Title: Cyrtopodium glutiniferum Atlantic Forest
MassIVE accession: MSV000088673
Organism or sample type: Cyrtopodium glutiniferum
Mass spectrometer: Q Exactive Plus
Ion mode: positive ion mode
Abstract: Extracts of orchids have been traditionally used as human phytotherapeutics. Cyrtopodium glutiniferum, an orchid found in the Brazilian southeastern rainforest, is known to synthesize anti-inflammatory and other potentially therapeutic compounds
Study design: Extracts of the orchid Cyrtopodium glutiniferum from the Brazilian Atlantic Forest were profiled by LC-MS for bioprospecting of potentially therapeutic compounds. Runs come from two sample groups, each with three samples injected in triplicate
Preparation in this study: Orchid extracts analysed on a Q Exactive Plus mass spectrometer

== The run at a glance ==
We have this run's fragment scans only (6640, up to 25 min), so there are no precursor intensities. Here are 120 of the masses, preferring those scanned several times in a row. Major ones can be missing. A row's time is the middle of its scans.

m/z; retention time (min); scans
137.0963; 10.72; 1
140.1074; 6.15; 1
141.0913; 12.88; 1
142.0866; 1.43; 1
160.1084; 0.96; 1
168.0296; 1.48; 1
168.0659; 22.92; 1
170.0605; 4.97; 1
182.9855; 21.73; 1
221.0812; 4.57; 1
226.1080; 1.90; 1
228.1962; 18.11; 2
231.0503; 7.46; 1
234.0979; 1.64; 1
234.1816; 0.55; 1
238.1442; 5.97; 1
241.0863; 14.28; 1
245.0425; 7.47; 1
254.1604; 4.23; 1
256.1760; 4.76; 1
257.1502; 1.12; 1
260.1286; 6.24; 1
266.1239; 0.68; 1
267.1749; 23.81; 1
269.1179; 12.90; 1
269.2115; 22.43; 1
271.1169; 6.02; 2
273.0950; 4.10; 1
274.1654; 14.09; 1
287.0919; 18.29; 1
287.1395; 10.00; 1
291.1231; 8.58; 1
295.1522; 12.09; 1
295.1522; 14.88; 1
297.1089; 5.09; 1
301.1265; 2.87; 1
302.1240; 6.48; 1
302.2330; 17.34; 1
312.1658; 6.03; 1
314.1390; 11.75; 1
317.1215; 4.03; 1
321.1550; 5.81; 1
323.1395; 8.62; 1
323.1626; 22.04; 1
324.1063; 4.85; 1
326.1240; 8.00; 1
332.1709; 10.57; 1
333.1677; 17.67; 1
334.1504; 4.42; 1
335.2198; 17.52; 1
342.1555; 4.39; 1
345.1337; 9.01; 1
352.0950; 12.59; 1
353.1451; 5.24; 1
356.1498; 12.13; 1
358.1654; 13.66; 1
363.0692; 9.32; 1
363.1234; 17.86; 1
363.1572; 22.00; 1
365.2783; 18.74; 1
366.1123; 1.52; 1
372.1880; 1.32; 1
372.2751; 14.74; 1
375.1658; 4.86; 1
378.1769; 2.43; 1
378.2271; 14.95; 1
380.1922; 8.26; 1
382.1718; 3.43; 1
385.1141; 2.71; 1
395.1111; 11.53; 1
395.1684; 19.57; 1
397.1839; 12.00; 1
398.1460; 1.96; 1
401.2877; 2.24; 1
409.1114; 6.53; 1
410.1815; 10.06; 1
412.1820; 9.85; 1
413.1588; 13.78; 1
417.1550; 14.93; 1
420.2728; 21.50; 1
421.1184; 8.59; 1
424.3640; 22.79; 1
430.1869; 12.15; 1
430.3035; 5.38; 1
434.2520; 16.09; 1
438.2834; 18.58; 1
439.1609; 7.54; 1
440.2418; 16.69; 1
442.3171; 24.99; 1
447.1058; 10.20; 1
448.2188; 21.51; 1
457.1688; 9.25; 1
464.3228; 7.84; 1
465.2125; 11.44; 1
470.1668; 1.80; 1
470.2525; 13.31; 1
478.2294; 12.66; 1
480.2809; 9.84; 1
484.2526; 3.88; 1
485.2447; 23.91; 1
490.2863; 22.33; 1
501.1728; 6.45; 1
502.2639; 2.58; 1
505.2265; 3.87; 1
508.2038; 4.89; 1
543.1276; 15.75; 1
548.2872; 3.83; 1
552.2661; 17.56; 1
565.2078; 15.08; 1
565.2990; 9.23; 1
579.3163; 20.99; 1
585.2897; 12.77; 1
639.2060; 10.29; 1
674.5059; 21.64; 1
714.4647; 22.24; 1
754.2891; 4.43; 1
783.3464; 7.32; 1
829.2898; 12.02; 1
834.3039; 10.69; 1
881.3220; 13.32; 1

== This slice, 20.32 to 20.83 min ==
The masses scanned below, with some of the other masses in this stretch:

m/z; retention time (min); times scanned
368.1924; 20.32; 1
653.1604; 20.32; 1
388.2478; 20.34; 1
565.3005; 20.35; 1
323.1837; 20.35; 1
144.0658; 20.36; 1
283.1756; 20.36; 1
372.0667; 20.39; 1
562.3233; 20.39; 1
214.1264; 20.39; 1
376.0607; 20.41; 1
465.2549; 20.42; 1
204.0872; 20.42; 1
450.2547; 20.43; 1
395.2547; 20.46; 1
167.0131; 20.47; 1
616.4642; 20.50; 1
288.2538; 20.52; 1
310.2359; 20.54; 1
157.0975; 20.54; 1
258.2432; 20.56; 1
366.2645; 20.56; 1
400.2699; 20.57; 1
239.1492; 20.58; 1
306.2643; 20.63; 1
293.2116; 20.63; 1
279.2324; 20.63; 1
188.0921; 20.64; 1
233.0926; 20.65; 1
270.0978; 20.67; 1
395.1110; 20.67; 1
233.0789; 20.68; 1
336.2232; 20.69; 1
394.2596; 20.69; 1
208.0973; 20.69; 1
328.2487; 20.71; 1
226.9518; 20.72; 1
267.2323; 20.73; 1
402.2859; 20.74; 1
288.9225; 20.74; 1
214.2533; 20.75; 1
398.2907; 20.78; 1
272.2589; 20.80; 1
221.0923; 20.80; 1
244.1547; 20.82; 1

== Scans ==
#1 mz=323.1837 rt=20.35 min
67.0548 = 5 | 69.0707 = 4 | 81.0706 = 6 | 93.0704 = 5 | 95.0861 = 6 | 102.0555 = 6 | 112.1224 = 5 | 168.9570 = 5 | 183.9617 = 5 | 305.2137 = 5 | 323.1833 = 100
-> Ion formula C16H28NaO5+; adduct and structure open. This ion alone may not settle the call. Estimated probability 0.91.
Peak formulas, by exact mass:
67.0548 C5H7+
69.0707 C5H9+
81.0706 C6H9+
93.0704 C7H9+
95.0861 C7H11+
323.1833 precursor

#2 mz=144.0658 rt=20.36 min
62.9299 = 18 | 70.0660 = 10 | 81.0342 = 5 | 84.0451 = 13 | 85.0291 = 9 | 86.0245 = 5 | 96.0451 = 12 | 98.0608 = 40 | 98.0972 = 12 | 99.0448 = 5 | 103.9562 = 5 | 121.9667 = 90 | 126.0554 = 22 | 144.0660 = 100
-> Ion formula C6H10NO3+; adduct and structure open.

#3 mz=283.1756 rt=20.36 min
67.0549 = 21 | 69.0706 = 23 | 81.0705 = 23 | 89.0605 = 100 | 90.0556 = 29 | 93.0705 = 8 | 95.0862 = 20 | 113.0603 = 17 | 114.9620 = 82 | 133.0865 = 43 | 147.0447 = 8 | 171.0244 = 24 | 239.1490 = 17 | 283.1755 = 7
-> [M+H]+ of C12H26O7, probably Hexaethylene glycol, OCCOCCOCCOCCOCCOCCO. Estimated probability 0.77. Likely class: Organooxygen compounds.
Structure candidates for C12H26O7 [M+H]+, most likely first:
0.77 Hexaethylene glycol, OCCOCCOCCOCCOCCOCCO
0.23 other
Peak formulas, by exact mass:
67.0549 C5H7+
69.0706 C5H9+
81.0705 C6H9+
89.0605 C4H9O2+ (piece *CCOCCO)
93.0705 C7H9+
95.0862 C7H11+
113.0603 C6H9O2+
133.0865 C6H13O3+ (piece *CCOCCOCCO)
283.1755 precursor

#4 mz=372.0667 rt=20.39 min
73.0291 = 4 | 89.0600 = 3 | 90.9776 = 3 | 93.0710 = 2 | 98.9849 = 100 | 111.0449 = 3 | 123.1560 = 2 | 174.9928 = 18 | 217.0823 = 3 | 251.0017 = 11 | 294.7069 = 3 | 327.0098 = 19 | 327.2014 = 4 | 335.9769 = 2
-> Tentative formulas, best first: C9H20NNaO11P+ 0.09. Mass differences fit C2H7N to 327.0098.

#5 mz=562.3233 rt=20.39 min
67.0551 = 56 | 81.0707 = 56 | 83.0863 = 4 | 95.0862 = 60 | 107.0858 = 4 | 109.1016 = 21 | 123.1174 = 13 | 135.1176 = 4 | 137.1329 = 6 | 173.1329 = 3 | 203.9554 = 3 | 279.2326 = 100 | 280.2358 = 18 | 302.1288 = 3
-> Tentative formulas, best first: C27H48NO11+ 0.66. Under C27H48NO11+: assigned product ions: 279.2326 C18H31O2+, 137.1329 C10H17+, 135.1176 C10H15+, 123.1174 C9H15+, 109.1016 C8H13+, 95.0862 C7H11+, 83.0863 C6H11+, 81.0707 C6H9+, 67.0551 C5H7+.

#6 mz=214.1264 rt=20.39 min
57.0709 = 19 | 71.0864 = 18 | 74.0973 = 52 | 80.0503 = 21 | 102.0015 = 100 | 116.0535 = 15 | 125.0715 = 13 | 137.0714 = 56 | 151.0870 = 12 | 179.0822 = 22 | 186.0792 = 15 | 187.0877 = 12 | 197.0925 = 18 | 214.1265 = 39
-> Likely formula C11H19NOS ([M+H]+, ion C11H20NOS+). Estimated probability 0.78.
Structure candidates for C11H19NOS [M+H]+, most likely first:
0.20 Octhilinone, CCCCCCCCn1sccc1=O
0.80 other
Peak formulas, by exact mass:
57.0709 C4H9+
71.0864 C5H11+
74.0973 C4H12N+
80.0503 C5H6N+
102.0015 C3H4NOS+
116.0535 C5H10NS+ loss of C6H10O
214.1265 precursor

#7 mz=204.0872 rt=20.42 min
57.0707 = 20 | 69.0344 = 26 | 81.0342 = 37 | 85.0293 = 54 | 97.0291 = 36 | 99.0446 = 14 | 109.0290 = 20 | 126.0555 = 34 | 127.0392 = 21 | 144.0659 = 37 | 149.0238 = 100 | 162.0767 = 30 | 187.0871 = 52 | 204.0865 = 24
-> Ion formula C8H14NO5+; adduct and structure open. Estimated probability 0.99.
Peak formulas, by exact mass:
57.0707 C4H9+
69.0344 C4H5O+
81.0342 C5H5O+
85.0293 C4H5O2+
97.0291 C5H5O2+
99.0446 C5H7O2+
109.0290 C6H5O2+
126.0555 C6H8NO2+ loss of C2H6O3
127.0392 C6H7O3+ loss of C2H7NO2
144.0659 C6H10NO3+ loss of C2H4O2
162.0767 C6H12NO4+ loss of C2H2O
204.0865 precursor

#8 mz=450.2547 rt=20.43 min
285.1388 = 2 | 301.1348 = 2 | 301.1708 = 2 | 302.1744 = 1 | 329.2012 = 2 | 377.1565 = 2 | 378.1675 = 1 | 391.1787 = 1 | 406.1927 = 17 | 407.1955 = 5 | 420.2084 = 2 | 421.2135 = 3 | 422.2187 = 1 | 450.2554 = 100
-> Likely formula C30H31N3O ([M+H]+, ion C30H32N3O+). Estimated probability 0.75.
Peak formulas, by exact mass:
301.1348 C20H17N2O+
301.1708 C21H21N2+
406.1927 C27H24N3O+ loss of C3H8
420.2084 C28H26N3O+ loss of C2H6
450.2554 precursor

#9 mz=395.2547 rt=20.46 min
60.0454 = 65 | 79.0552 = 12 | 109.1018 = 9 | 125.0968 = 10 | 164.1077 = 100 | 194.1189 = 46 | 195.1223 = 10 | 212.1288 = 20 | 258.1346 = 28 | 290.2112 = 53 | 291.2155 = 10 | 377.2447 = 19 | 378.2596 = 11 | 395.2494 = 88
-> Mass differences fit H2O to 377.2447. Small ions: 164.1077 C10H14NO+, 125.0968 C8H13O+, 109.1018 C8H13+.

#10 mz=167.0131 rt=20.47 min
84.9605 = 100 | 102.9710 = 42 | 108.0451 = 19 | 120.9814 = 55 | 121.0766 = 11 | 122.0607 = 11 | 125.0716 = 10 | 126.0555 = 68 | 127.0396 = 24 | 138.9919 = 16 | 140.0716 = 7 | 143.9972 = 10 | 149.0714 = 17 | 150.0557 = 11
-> Probably not a sample metabolite as such: calcium adduct ion, CaC5H7N2O2+. Estimated probability 0.65.

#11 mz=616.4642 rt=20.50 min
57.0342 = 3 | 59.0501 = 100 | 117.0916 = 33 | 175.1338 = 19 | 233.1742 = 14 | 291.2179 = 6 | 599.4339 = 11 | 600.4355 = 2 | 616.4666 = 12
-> [M+NH4]+ of C30H62O11, probably PPG (10), CC(O)COC(C)COC(C)COC(C)COC(C)COC(C)COC(C)COC(C)COC(C)COC(C)CO. Estimated probability 0.80. Likely class: Organooxygen compounds.
Structure candidates for C30H62O11 [M+NH4]+, most likely first:
0.80 PPG (10), CC(O)COC(C)COC(C)COC(C)COC(C)COC(C)COC(C)COC(C)COC(C)COC(C)CO
0.06 CC(O)COC(C)COC(C)COC(C)COC(C)COCC(C)OCC(C)OCC(C)OCC(C)OCC(C)O
0.14 other
Peak formulas, by exact mass:
59.0501 C3H7O+
117.0916 C6H13O2+
175.1338 C9H19O3+
291.2179 C15H31O5+
616.4666 precursor

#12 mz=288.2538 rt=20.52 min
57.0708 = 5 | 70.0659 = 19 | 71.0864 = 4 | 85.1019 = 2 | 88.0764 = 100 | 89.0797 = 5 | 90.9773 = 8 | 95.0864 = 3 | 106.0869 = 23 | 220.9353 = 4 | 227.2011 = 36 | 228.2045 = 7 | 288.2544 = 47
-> [M+H]+, C16H33NO3, CCCCCCCCCCCC(=O)N(CCO)CCO, Lauryl diethanolamide [level 2] Chain, branch and double-bond positions are not determined. Belongs to Fatty Acyls.
Peak formulas, by exact mass:
57.0708 C4H9+
70.0659 C4H8N+
71.0864 C5H11+
85.1019 C6H13+
88.0764 C4H10NO+
95.0864 C7H11+
106.0869 C4H12NO2+
227.2011 C14H27O2+ loss of C2H7NO
288.2544 precursor

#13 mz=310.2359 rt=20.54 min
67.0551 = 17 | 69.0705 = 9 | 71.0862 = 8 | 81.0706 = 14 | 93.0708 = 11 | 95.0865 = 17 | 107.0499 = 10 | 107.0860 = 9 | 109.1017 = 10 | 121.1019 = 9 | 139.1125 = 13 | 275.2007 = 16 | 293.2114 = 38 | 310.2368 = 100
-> Elutes with scan 12, and the two masses fit one molecule, C16H33NO3, as [M+H]+ there and [M+Na]+ here. The ion is then C16H33NNaO3+.
Peak formulas, by exact mass:
67.0551 C5H7+
69.0705 C5H9+
71.0862 C5H11+
81.0706 C6H9+
93.0708 C7H9+
95.0865 C7H11+
107.0499 C7H7O+
107.0860 C8H11+
109.1017 C8H13+
121.1019 C9H13+
139.1125 C9H15O+
310.2368 precursor

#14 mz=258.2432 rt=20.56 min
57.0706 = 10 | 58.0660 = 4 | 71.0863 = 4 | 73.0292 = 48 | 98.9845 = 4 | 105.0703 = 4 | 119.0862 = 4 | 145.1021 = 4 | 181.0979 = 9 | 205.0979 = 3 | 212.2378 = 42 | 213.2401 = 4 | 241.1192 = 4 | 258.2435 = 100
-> Likely formula C15H31NO2 ([M+H]+, ion C15H32NO2+). Estimated probability 0.77.
Peak formulas, by exact mass:
57.0706 C4H9+
58.0660 C3H8N+
71.0863 C5H11+
73.0292 C3H5O2+
105.0703 C8H9+
119.0862 C9H11+
212.2378 C14H30N+ loss of CH2O2
258.2435 precursor

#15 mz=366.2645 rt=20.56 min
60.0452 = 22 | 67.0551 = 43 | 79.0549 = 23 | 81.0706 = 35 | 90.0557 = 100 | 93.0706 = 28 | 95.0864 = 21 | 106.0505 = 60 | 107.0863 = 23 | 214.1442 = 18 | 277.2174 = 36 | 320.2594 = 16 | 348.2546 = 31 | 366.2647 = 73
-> Ion formula C21H36NO4+; adduct and structure open. Estimated probability 1.00. Likely class: Carboxylic acids and derivatives.
Peak formulas, by exact mass:
60.0452 C2H6NO+
67.0551 C5H7+
79.0549 C6H7+
81.0706 C6H9+
90.0557 C3H8NO2+
93.0706 C7H9+
95.0864 C7H11+
106.0505 C3H8NO3+
107.0863 C8H11+
214.1442 C11H20NO3+
277.2174 C18H29O2+ loss of C3H7NO2
320.2594 C20H34NO2+ loss of CH2O2
348.2546 C21H34NO3+ loss of H2O
366.2647 precursor

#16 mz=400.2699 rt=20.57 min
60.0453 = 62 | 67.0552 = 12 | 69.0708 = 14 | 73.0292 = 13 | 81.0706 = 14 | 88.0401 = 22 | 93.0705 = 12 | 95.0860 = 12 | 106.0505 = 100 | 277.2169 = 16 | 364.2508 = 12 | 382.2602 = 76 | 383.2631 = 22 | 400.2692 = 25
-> Likely formula C21H37NO6 ([M+H]+, ion C21H38NO6+). Estimated probability 0.82.
Peak formulas, by exact mass:
60.0453 C2H6NO+
67.0552 C5H7+
69.0708 C5H9+
73.0292 C3H5O2+
81.0706 C6H9+
88.0401 C3H6NO2+
93.0705 C7H9+
95.0860 C7H11+
106.0505 C3H8NO3+
277.2169 C18H29O2+
364.2508 C21H34NO4+ loss of 2 H2O
382.2602 C21H36NO5+ loss of H2O
400.2692 precursor

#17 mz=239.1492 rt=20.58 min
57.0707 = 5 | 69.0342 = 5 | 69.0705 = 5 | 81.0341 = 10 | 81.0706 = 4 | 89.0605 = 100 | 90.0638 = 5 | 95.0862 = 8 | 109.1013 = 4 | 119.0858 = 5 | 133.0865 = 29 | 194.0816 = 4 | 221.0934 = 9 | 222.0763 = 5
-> [M+H]+ of C10H22O6, probably pentaethylene glycol, OCCOCCOCCOCCOCCO. Estimated probability 0.75.
Structure candidates for C10H22O6 [M+H]+, most likely first:
0.75 pentaethylene glycol, OCCOCCOCCOCCOCCO
0.25 other
Peak formulas, by exact mass:
57.0707 C4H9+
69.0342 C4H5O+
69.0705 C5H9+
81.0341 C5H5O+
89.0605 C4H9O2+ (piece *CCOCCO)
95.0862 C7H11+
119.0858 C9H11+
133.0865 C6H13O3+ (piece *CCOCCOCCO)

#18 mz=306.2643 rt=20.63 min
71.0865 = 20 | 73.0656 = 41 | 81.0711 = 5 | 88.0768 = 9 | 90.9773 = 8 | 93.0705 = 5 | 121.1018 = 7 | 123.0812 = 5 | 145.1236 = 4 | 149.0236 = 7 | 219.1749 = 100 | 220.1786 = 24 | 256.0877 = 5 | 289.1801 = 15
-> Ion formula probably C16H36NO4+. This spectrum alone may not be enough to confirm it. Much of the strong signal is not assigned to this ion.

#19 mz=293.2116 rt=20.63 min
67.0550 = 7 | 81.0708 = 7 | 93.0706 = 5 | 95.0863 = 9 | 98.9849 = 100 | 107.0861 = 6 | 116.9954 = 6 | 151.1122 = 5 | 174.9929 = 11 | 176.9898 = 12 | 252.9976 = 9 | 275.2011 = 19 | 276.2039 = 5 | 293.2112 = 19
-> Ion formula C18H29O3+; adduct and structure open. Much of the strong signal is not assigned to this ion.

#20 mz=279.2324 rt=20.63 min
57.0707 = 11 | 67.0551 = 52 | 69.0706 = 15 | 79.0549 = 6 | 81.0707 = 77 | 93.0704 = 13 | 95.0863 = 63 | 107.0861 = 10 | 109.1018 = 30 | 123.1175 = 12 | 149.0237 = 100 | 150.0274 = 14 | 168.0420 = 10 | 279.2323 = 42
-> Ion formula C18H31O2+; adduct and structure open. Estimated probability 1.00. Likely class: Fatty Acyls.
Peak formulas, by exact mass:
57.0707 C4H9+
67.0551 C5H7+
69.0706 C5H9+
79.0549 C6H7+
81.0707 C6H9+
93.0704 C7H9+
95.0863 C7H11+
107.0861 C8H11+
109.1018 C8H13+
123.1175 C9H15+
279.2323 precursor

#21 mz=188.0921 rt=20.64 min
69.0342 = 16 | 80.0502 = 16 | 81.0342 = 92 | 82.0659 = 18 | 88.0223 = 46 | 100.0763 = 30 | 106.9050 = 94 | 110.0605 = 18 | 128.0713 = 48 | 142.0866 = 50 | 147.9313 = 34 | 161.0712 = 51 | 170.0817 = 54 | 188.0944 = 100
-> Mass differences fit H2O to 170.0817, CH2O2 to 142.0866, C2H4O2 to 128.0713. Small ions: 170.0817 C8H12NO3+, 142.0866 C7H12NO2+, 128.0713 C6H10NO2+, 110.0605 C6H8NO+, 100.0763 C5H10NO+, 82.0659 C5H8N+, 81.0342 C5H5O+, 80.0502 C5H6N+, 69.0342 C4H5O+.

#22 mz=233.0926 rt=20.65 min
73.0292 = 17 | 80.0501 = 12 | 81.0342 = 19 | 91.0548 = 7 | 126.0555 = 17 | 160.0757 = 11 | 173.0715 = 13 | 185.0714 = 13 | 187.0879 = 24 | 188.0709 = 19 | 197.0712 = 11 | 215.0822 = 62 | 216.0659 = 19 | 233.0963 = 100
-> Mass differences fit NH3 to 216.0659, H2O to 215.0822, CH3NO to 188.0709, CH2O2 to 187.0879. Small ions: 173.0715 C10H9N2O+, 126.0555 C6H8NO2+, 91.0548 C7H7+, 81.0342 C5H5O+, 80.0501 C5H6N+, 73.0292 C3H5O2+.

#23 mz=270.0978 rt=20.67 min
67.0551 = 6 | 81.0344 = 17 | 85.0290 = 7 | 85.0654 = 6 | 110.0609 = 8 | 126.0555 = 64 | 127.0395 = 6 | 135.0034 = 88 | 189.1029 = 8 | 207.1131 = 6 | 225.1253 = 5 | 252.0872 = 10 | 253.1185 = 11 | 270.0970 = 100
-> Ion formula probably C12H16NO6+. This spectrum alone may not be enough to confirm it.

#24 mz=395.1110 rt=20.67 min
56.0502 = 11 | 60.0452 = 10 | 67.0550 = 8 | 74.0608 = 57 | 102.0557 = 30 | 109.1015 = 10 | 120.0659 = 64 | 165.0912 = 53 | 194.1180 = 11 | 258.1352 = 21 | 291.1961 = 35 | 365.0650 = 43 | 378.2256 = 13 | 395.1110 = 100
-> Ion formula C20H20NaO7+; adduct and structure open. This scan alone may not settle the call.

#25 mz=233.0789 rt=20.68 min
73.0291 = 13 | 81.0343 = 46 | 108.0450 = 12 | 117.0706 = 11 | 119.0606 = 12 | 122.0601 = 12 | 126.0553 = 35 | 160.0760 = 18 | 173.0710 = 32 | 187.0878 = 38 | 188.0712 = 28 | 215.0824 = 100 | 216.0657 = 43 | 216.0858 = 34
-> Small ions: 126.0553 C6H8NO2+, 117.0706 C9H9+, 108.0450 C6H6NO+, 81.0343 C5H5O+, 73.0291 C3H5O2+.

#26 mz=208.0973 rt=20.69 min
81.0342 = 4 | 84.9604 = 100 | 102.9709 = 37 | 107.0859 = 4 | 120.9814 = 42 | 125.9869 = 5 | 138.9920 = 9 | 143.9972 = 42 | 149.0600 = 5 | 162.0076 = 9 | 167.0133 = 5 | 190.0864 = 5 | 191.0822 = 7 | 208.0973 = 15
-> Ion formula probably C11H14NO3+. This spectrum alone may not be enough to confirm it. Much of the strong signal is not assigned to this ion.

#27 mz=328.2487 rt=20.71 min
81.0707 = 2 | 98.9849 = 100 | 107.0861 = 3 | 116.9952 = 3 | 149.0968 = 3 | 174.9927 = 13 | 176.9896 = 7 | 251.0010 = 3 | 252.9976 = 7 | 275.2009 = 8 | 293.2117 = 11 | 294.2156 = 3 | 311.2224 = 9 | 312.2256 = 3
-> Likely formula C18H30O4 ([M+NH4]+, ion C18H34NO4+). Much of the strong signal is not assigned to this ion.

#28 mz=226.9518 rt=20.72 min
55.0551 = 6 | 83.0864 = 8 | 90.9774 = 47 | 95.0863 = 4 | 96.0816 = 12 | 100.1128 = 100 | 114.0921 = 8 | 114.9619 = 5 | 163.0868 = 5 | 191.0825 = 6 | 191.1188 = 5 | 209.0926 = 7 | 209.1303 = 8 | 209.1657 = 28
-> Unassigned.

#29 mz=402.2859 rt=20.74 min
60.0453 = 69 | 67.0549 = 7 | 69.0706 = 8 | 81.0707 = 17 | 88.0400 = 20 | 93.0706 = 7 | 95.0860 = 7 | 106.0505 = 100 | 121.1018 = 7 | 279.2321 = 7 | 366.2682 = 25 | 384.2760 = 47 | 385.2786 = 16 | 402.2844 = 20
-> Likely formula C21H39NO6 ([M+H]+, ion C21H40NO6+). Estimated probability 0.72.
Peak formulas, by exact mass:
60.0453 C2H6NO+
67.0549 C5H7+
69.0706 C5H9+
81.0707 C6H9+
88.0400 C3H6NO2+
93.0706 C7H9+
95.0860 C7H11+
106.0505 C3H8NO3+
121.1018 C9H13+
384.2760 C21H38NO5+ loss of H2O
402.2844 precursor

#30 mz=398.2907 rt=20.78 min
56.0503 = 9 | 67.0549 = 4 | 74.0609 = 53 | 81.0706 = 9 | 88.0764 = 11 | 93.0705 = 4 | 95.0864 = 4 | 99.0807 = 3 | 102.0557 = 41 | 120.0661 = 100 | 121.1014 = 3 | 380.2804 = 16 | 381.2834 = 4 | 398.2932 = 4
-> Likely formula C22H39NO5 ([M+H]+, ion C22H40NO5+). Estimated probability 0.80. Likely class: Carboxylic acids and derivatives.
Peak formulas, by exact mass:
56.0503 C3H6N+
67.0549 C5H7+
74.0609 C3H8NO+
81.0706 C6H9+
88.0764 C4H10NO+
93.0705 C7H9+
95.0864 C7H11+
102.0557 C4H8NO2+
120.0661 C4H10NO3+
380.2804 C22H38NO4+ loss of H2O
398.2932 precursor

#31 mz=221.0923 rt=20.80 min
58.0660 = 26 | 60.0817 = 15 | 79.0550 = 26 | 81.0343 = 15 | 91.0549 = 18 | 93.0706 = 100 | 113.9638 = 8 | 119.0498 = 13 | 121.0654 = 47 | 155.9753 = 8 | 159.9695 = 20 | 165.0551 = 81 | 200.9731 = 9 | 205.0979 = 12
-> Ion formula probably C11H13N2O3+. Estimated probability 0.65.
Peak formulas, by exact mass:
58.0660 C3H8N+
79.0550 C6H7+
81.0343 C5H5O+
91.0549 C7H7+
93.0706 C7H9+
119.0498 C8H7O+
121.0654 C8H9O+
165.0551 C9H9O3+ loss of C2H4N2

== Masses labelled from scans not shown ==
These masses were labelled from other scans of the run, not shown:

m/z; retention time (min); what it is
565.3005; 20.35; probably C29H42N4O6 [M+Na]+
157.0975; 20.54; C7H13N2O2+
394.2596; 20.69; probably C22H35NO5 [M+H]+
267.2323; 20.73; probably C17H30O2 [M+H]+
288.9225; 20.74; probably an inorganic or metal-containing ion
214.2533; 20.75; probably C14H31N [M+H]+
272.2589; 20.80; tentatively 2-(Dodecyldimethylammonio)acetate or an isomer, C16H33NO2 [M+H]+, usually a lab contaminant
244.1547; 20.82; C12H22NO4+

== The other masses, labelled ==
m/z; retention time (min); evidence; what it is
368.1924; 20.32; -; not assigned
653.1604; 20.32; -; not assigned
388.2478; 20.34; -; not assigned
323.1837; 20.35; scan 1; probably C16H28NaO5+
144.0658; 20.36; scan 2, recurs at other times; probably C6H10NO3+ (perhaps background, or a peak's tail)
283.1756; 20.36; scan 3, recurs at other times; likely Hexaethylene glycol, C12H26O7 [M+H]+, usually a lab contaminant (perhaps background, or a peak's tail)
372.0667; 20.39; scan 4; not assigned
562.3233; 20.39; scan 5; not assigned
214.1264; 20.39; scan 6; probably C11H19NOS [M+H]+
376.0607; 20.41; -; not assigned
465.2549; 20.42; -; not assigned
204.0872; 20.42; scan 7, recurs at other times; C8H14NO5+ (perhaps background, or a peak's tail)
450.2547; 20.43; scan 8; probably C30H31N3O [M+H]+
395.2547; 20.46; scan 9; not assigned
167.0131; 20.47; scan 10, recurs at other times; probably a calcium adduct ion (perhaps background, or a peak's tail)
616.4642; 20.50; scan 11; likely PPG (10), C30H62O11 [M+NH4]+, usually a lab contaminant
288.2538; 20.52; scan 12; putatively Lauryl diethanolamide or an isomer, C16H33NO3 [M+H]+, usually a lab contaminant
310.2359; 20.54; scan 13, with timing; probably [M+Na]+ of the molecule that gives 288.2538 (putatively Lauryl diethanolamide or an isomer), usually a lab contaminant
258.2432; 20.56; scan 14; probably C15H31NO2 [M+H]+
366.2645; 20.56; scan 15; C21H36NO4+
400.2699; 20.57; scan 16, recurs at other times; probably C21H37NO6 [M+H]+ (perhaps background, or a peak's tail)
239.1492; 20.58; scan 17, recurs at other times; likely pentaethylene glycol, C10H22O6 [M+H]+, usually a lab contaminant (perhaps background, or a peak's tail)
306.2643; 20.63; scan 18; tentatively C16H36NO4+ (the spectrum may be mixed)
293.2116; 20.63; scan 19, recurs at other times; probably C18H29O3+ (the spectrum may be mixed) (perhaps background, or a peak's tail)
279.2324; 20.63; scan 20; C18H31O2+
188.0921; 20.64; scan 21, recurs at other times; not assigned (perhaps background, or a peak's tail)
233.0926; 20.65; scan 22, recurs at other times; not assigned (perhaps background, or a peak's tail)
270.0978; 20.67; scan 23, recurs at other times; tentatively C12H16NO6+ (perhaps background, or a peak's tail)
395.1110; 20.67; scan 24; probably C20H20NaO7+
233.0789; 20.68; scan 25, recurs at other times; not assigned (perhaps background, or a peak's tail)
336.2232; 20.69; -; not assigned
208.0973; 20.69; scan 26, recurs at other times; tentatively C11H14NO3+ (the spectrum may be mixed) (perhaps background, or a peak's tail)
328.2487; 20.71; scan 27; probably C18H30O4 [M+NH4]+ (the spectrum may be mixed)
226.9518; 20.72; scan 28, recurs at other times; not assigned (perhaps background, or a peak's tail)
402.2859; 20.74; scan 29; probably C21H39NO6 [M+H]+
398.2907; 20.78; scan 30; probably C22H39NO5 [M+H]+
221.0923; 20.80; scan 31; tentatively C11H13N2O3+

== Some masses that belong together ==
- At 20.52 min, 2 masses probably come from one molecule, putatively Lauryl diethanolamide or an isomer (C16H33NO3), usually a lab contaminant: 288.2538 [M+H]+ and 310.2359 [M+Na]+.